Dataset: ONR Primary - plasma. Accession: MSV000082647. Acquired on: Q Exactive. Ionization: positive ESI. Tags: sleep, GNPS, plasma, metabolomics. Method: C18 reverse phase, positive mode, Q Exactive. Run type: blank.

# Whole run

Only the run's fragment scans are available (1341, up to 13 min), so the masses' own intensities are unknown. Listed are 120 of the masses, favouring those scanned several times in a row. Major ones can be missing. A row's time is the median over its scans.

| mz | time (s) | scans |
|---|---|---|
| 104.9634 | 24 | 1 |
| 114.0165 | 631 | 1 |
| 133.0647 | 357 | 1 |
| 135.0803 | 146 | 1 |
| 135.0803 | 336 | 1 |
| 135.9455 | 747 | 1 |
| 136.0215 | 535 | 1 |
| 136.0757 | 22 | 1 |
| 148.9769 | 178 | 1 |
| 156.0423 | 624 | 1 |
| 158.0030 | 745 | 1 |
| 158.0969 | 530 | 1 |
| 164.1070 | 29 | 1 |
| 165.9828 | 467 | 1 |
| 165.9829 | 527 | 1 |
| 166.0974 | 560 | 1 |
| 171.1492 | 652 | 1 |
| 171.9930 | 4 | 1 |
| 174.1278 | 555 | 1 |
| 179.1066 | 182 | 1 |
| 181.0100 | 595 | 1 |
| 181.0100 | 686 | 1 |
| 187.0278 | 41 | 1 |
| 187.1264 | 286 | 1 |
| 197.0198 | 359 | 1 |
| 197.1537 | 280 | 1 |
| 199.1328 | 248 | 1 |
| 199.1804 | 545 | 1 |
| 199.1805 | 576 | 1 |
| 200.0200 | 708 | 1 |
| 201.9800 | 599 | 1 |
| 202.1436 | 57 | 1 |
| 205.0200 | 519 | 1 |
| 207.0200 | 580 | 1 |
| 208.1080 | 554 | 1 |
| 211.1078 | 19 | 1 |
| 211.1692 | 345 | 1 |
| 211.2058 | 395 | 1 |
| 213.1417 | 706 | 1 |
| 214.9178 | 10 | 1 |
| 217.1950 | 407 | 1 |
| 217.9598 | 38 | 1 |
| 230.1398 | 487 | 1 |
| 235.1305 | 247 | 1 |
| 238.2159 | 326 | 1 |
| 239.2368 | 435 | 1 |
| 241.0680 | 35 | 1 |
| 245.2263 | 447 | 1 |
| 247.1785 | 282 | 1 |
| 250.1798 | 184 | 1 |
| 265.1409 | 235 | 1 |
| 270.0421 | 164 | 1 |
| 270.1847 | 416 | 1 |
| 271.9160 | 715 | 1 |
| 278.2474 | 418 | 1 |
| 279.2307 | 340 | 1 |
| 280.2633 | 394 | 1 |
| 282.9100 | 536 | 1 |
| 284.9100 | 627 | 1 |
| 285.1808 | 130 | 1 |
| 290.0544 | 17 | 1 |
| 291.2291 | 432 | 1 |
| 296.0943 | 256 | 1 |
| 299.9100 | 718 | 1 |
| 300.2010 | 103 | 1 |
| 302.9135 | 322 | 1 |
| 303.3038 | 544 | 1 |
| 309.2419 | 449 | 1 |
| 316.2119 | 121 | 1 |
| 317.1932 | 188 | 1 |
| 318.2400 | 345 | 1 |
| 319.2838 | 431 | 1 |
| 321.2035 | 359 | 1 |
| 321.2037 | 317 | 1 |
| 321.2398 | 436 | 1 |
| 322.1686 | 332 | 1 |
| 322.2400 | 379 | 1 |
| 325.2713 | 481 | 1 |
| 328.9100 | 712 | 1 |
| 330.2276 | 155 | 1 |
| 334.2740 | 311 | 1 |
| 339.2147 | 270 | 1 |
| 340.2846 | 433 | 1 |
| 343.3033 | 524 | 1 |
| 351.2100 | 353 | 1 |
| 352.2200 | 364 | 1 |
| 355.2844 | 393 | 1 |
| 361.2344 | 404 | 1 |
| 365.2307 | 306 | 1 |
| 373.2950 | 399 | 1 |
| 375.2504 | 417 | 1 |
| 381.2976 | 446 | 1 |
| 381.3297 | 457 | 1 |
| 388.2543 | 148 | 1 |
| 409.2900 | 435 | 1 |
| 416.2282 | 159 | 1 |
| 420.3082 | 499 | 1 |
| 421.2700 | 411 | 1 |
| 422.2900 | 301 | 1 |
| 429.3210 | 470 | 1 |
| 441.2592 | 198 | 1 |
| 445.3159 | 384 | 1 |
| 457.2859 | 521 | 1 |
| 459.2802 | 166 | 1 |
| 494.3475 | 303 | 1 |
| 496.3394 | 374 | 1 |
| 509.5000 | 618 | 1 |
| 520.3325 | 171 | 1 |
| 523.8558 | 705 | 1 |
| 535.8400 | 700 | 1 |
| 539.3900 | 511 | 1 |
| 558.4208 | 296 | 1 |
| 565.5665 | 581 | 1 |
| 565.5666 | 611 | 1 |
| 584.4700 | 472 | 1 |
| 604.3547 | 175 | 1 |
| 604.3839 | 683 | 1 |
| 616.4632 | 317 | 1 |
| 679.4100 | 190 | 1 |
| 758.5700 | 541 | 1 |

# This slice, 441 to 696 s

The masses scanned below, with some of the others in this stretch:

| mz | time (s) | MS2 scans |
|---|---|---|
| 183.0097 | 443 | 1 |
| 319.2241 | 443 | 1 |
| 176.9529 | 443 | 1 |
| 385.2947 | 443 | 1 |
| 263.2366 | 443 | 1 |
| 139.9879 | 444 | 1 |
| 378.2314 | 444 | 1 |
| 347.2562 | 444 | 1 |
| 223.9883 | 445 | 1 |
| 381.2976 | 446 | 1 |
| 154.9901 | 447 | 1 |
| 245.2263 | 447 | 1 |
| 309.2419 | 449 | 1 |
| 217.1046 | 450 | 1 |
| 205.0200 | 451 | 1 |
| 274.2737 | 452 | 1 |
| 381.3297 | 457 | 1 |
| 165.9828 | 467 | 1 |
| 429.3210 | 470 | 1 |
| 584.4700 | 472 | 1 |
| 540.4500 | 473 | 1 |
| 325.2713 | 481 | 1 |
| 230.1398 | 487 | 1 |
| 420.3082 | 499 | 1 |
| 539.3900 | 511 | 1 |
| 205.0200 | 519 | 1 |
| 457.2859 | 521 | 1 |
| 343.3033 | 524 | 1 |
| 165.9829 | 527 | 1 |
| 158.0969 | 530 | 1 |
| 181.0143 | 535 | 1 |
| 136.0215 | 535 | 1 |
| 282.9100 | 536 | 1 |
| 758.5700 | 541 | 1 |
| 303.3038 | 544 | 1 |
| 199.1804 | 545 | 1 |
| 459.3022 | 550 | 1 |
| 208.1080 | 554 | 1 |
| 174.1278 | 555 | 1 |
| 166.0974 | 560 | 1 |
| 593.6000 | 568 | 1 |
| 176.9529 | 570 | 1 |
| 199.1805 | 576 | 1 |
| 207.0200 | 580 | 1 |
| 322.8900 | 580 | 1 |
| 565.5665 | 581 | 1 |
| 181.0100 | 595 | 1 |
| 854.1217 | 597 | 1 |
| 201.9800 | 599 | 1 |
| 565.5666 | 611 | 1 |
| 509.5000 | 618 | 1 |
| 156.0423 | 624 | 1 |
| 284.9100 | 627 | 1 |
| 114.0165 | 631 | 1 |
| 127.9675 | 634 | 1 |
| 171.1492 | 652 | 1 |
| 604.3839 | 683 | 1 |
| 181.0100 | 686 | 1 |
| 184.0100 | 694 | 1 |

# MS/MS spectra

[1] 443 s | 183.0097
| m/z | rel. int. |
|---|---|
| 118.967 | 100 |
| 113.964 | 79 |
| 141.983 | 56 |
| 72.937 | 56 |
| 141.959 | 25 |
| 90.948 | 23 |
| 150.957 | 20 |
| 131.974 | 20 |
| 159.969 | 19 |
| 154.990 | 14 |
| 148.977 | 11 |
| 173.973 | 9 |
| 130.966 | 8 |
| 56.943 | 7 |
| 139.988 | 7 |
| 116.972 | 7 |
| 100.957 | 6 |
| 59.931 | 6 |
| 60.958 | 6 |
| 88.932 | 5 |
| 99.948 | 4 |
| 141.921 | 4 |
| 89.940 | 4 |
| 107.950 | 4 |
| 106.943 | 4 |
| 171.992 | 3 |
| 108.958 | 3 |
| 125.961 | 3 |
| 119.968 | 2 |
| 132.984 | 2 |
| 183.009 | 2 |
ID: Reads as inorganic or metal-containing ion. Estimated probability 0.80.

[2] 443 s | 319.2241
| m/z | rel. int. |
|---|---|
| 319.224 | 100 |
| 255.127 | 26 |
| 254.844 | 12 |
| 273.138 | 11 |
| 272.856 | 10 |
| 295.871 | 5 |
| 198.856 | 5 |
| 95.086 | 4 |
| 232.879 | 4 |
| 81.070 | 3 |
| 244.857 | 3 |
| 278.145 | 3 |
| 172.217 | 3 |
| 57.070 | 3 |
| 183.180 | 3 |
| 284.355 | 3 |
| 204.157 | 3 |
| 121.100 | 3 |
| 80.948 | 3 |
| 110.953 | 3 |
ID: Best ion formula, uncertain: C18H32NaO3+. Another ion of the same compound would help confirm this.

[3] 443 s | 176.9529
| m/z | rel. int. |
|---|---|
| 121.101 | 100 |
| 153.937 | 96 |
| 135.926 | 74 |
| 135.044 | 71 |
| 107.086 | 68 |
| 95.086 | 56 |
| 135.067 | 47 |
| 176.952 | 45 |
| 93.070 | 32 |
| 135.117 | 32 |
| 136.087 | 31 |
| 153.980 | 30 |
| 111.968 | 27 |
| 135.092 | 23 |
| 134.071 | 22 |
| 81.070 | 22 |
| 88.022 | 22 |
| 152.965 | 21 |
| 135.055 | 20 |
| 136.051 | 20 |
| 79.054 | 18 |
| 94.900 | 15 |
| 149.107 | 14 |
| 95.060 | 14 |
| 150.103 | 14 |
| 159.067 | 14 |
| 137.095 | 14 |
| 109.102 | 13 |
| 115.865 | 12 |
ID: Not annotated.

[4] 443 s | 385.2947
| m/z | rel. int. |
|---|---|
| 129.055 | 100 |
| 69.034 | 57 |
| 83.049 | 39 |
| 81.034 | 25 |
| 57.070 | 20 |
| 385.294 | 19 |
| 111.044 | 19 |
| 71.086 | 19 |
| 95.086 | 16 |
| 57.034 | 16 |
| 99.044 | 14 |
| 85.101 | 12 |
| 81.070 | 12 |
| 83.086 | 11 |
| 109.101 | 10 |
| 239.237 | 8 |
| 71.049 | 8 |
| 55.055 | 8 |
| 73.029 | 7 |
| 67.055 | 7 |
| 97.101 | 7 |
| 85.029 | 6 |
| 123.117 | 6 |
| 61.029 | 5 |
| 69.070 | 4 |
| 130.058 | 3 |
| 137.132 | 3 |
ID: [M+H-H2O]+ of C22H42O6; a weak lead is Span 40, CCCCCCCCCCCCCCCC(=O)OCC(O)C1OCC(O)C1O or something close to it. Estimated probability 0.64. Likely class: Fatty Acyls.
Peak formulas, by exact mass:
- 55.055 = C4H7+
- 57.034 = C3H5O+
- 57.070 = C4H9+
- 61.029 = C2H5O2+
- 67.055 = C5H7+
- 69.034 = C4H5O+
- 69.070 = C5H9+
- 71.049 = C4H7O+
- 71.086 = C5H11+
- 73.029 = C3H5O2+
- 81.034 = C5H5O+
- 81.070 = C6H9+
- 83.049 = C5H7O+
- 83.086 = C6H11+
- 85.029 = C4H5O2+
- 85.101 = C6H13+
- 95.086 = C7H11+
- 97.101 = C7H13+
- 99.044 = C5H7O2+
- 109.101 = C8H13+
- 111.044 = C6H7O2+
- 123.117 = C9H15+
- 129.055 = C6H9O3+
- 239.237 = C16H31O+ (loss of C6H10O4)
- 385.294 = C22H41O5+ precursor

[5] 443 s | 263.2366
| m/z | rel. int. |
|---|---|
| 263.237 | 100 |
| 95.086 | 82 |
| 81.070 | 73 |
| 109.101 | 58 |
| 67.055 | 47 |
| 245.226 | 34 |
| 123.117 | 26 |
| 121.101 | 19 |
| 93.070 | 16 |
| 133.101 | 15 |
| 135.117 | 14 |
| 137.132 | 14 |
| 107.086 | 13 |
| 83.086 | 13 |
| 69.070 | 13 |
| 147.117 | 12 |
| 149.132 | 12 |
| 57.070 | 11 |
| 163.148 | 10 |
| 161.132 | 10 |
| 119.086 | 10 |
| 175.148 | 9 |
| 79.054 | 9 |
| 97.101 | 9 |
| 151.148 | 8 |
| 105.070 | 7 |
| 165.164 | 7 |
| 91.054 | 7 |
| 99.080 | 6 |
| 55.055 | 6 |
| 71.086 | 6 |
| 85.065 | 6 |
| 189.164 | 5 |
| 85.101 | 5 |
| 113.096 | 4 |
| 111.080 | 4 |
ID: Ion formula C18H31O+; adduct and structure open. Estimated probability 1.00.
Peak formulas, by exact mass:
- 55.055 = C4H7+
- 57.070 = C4H9+
- 67.055 = C5H7+ (loss of C13H24O)
- 69.070 = C5H9+ (loss of C13H22O)
- 71.086 = C5H11+ (loss of C13H20O)
- 79.054 = C6H7+ (loss of C12H24O)
- 81.070 = C6H9+ (loss of C12H22O)
- 83.086 = C6H11+ (loss of C12H20O)
- 85.065 = C5H9O+ (loss of C13H22)
- 85.101 = C6H13+ (loss of C12H18O)
- 91.054 = C7H7+ (loss of C11H24O)
- 93.070 = C7H9+ (loss of C11H22O)
- 95.086 = C7H11+ (loss of C11H20O)
- 97.101 = C7H13+ (loss of C11H18O)
- 99.080 = C6H11O+ (loss of C12H20)
- 105.070 = C8H9+ (loss of C10H22O)
- 107.086 = C8H11+ (loss of C10H20O)
- 109.101 = C8H13+ (loss of C10H18O)
- 111.080 = C7H11O+ (loss of C11H20)
- 113.096 = C7H13O+ (loss of C11H18)
- 119.086 = C9H11+ (loss of C9H20O)
- 121.101 = C9H13+ (loss of C9H18O)
- 123.117 = C9H15+ (loss of C9H16O)
- 133.101 = C10H13+ (loss of C8H18O)
- 135.117 = C10H15+ (loss of C8H16O)
- 137.132 = C10H17+ (loss of C8H14O)
- 147.117 = C11H15+ (loss of C7H16O)
- 149.132 = C11H17+ (loss of C7H14O)
- 151.148 = C11H19+ (loss of C7H12O)
- 161.132 = C12H17+ (loss of C6H14O)
- 163.148 = C12H19+ (loss of C6H12O)
- 165.164 = C12H21+ (loss of C6H10O)
- 175.148 = C13H19+ (loss of C5H12O)
- 189.164 = C14H21+ (loss of C4H10O)
- 245.226 = C18H29+ (loss of H2O)
- 263.237 = C18H31O+ precursor

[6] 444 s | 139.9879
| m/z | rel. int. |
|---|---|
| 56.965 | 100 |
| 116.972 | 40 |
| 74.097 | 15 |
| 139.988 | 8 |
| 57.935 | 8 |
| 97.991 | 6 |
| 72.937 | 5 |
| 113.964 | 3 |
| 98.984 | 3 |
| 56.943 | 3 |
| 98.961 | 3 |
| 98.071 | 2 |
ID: Reads as inorganic or metal-containing ion. Estimated probability 0.80.

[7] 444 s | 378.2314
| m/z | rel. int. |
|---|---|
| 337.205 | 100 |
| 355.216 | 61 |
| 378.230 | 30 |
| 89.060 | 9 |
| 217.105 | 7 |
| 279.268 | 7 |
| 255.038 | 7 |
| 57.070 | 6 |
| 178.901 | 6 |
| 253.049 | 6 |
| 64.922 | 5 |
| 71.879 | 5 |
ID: By mass alone: 89.060 C4H9O2+, 57.070 C4H9+.

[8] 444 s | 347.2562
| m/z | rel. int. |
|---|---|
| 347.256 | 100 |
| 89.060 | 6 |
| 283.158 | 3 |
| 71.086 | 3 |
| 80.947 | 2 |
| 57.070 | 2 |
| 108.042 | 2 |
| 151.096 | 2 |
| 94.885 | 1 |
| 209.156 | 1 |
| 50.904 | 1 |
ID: By mass alone: 89.060 C4H9O2+, 71.086 C5H11+, 57.070 C4H9+. Possible markers: 89.060 (polyethylene glycol unit).

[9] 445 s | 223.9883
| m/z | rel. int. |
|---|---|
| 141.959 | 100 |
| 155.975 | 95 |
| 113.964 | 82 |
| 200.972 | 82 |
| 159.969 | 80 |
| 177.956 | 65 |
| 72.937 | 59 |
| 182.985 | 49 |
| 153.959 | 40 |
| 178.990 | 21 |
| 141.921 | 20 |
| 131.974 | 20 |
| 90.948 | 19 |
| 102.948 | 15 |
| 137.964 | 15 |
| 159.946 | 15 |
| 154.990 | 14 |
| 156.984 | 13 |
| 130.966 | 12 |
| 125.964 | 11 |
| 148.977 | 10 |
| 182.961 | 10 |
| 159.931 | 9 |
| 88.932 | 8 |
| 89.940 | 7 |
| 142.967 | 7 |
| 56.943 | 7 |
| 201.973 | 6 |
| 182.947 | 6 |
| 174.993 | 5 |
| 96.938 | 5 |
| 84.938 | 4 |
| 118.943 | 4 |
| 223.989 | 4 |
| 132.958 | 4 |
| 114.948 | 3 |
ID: Reads as inorganic or metal-containing ion. Estimated probability 0.80.

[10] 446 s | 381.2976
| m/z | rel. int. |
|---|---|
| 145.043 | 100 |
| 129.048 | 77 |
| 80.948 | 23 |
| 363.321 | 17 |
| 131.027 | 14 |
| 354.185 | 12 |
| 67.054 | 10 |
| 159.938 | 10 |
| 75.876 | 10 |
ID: Best ion formula, uncertain: C23H41O4+. This scan alone may not settle the call.

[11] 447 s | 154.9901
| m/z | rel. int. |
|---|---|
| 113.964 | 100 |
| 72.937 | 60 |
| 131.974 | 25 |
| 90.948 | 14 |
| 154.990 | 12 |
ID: Reads as inorganic or metal-containing ion. Estimated probability 0.80.

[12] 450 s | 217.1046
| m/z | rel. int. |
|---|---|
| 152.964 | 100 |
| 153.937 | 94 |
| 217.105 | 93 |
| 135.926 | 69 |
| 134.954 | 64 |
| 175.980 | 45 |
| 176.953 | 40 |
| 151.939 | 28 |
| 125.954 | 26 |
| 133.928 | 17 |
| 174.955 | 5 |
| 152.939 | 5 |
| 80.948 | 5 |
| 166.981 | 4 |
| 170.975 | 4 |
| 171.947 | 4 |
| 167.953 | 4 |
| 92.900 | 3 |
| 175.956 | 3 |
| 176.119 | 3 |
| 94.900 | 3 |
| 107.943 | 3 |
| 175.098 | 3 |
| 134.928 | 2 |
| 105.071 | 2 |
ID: Reads as inorganic or metal-containing ion. Estimated probability 0.80.

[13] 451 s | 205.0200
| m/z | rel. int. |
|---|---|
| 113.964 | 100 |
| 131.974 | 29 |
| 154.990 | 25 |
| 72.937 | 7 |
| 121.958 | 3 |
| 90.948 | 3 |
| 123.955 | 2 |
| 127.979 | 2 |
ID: Reads as inorganic or metal-containing ion. Estimated probability 0.80.

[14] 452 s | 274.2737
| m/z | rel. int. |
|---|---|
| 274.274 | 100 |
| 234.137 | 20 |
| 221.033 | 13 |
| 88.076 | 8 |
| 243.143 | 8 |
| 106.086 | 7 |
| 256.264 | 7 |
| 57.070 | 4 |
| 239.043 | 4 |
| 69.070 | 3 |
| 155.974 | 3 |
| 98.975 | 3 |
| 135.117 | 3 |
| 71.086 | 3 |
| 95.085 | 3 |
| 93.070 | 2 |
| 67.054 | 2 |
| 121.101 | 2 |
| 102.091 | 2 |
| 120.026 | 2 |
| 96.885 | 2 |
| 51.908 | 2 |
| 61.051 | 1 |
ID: Ion formula C16H36NO2+; adduct and structure open.

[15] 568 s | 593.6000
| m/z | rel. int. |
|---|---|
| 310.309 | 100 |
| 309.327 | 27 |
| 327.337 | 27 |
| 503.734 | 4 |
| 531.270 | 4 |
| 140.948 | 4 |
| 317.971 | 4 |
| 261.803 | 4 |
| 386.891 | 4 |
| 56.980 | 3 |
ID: [M+H]+ of C38H76N2O2; probably CCCCCCCCCCCCCCCCCC(=O)NCCNC(=O)CCCCCCCCCCCCCCCCC or a near isomer. Estimated probability 0.74.
Peak formulas, by exact mass:
- 309.327 = C20H41N2+
- 310.309 = C20H40NO+
- 327.337 = C20H43N2O+

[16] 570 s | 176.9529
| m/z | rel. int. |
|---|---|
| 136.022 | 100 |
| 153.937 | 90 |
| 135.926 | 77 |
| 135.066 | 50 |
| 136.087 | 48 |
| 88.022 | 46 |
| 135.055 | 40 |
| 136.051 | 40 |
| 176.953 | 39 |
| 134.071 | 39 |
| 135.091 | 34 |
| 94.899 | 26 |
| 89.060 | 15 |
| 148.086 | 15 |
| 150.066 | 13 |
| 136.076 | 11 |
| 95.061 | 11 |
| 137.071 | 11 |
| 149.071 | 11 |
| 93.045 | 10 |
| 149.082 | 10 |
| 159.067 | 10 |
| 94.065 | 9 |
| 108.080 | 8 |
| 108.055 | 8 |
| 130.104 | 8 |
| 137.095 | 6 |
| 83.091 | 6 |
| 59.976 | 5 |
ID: Not annotated.

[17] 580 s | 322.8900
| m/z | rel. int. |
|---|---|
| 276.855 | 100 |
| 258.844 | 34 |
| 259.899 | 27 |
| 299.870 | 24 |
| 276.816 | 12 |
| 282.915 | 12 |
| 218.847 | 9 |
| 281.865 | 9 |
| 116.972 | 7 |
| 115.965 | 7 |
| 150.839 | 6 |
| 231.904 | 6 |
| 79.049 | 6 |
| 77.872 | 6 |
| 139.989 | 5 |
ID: Reads as inorganic or metal-containing ion. Estimated probability 0.80.

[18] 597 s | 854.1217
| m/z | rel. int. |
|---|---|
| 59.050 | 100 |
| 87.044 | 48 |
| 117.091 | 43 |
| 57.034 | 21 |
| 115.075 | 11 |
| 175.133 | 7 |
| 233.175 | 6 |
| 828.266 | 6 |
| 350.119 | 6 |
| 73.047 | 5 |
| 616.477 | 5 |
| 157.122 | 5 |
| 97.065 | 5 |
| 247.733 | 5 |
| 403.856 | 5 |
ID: By mass alone: 115.075 C6H11O2+, 87.044 C4H7O2+, 59.050 C3H7O+, 57.034 C3H5O+.

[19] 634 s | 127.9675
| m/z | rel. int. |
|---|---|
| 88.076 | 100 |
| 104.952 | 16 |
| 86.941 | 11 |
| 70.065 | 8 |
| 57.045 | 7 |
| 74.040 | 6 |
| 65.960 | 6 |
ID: Unassigned.

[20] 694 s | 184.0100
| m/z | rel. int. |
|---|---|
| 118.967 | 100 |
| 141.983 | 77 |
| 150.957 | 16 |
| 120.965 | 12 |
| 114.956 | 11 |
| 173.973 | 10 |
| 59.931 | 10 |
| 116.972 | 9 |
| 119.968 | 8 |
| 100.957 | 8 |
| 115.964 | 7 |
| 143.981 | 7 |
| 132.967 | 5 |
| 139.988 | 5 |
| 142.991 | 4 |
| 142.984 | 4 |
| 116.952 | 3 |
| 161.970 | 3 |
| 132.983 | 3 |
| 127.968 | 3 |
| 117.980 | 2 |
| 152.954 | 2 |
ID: Reads as inorganic or metal-containing ion. Estimated probability 0.80.

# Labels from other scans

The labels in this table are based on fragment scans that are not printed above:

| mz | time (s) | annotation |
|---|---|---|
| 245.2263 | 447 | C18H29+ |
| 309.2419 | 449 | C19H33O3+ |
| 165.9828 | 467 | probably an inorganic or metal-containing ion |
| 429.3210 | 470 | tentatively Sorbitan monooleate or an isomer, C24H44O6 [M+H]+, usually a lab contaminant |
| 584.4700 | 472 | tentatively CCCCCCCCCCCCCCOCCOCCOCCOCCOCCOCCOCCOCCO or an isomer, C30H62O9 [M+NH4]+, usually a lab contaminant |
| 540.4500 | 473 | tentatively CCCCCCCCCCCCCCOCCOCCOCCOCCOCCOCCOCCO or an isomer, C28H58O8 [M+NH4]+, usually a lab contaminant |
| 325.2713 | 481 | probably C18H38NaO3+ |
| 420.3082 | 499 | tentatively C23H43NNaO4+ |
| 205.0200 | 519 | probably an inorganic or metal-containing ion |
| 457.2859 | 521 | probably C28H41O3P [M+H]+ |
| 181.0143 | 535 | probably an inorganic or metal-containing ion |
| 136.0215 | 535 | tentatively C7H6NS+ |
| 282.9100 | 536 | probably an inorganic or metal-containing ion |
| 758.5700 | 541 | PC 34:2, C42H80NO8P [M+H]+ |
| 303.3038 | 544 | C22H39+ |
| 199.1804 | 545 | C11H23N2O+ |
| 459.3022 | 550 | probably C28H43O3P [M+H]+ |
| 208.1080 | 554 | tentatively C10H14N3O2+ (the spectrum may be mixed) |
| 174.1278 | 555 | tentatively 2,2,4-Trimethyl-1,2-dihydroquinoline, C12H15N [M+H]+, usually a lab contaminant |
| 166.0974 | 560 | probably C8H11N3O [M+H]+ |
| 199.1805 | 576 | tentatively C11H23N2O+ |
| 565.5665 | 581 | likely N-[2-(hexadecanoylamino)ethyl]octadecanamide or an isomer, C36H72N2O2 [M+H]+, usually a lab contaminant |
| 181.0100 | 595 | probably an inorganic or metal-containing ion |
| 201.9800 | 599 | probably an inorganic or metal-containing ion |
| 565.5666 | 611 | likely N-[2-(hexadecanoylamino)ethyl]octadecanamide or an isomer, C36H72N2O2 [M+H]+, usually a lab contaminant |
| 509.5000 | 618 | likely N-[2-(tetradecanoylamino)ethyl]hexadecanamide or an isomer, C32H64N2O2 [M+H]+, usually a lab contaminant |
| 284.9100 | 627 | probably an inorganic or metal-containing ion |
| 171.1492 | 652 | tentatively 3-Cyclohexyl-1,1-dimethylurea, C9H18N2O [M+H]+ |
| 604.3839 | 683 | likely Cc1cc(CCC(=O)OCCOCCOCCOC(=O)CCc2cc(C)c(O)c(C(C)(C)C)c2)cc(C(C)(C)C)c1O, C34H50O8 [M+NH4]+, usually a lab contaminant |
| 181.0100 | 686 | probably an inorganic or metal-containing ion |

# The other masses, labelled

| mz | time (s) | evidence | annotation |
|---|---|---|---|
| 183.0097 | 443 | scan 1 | probably an inorganic or metal-containing ion |
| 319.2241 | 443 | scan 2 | tentatively C18H32NaO3+ |
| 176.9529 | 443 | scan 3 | not assigned |
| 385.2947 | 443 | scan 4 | tentatively Span 40 or an isomer, C22H42O6 [M+H-H2O]+, usually a lab contaminant |
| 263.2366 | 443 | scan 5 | C18H31O+ |
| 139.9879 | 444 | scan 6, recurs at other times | probably an inorganic or metal-containing ion (perhaps background, or a peak's tail) |
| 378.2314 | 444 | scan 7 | not assigned |
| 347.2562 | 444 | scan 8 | not assigned |
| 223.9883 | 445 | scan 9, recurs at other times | probably an inorganic or metal-containing ion (perhaps background, or a peak's tail) |
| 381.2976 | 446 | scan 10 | tentatively C23H41O4+ |
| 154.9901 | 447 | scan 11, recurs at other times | probably an inorganic or metal-containing ion (perhaps background, or a peak's tail) |
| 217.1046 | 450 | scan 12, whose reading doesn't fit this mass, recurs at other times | not assigned (perhaps background, or a peak's tail) |
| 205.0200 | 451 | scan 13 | probably an inorganic or metal-containing ion |
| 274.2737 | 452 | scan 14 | probably C16H36NO2+ |
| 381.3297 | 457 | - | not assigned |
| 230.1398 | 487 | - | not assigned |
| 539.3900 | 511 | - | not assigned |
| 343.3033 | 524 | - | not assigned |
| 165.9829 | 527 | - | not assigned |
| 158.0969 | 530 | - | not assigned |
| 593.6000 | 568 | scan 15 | likely CCCCCCCCCCCCCCCCCC(=O)NCCNC(=O)CCCCCCCCCCCCCCCCC or an isomer, C38H76N2O2 [M+H]+, usually a lab contaminant |
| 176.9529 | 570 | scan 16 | not assigned |
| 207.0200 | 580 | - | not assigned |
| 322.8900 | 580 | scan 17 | probably an inorganic or metal-containing ion |
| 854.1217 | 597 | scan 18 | not assigned |
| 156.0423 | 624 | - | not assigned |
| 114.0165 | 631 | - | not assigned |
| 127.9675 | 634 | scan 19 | not assigned |
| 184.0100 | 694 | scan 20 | probably an inorganic or metal-containing ion |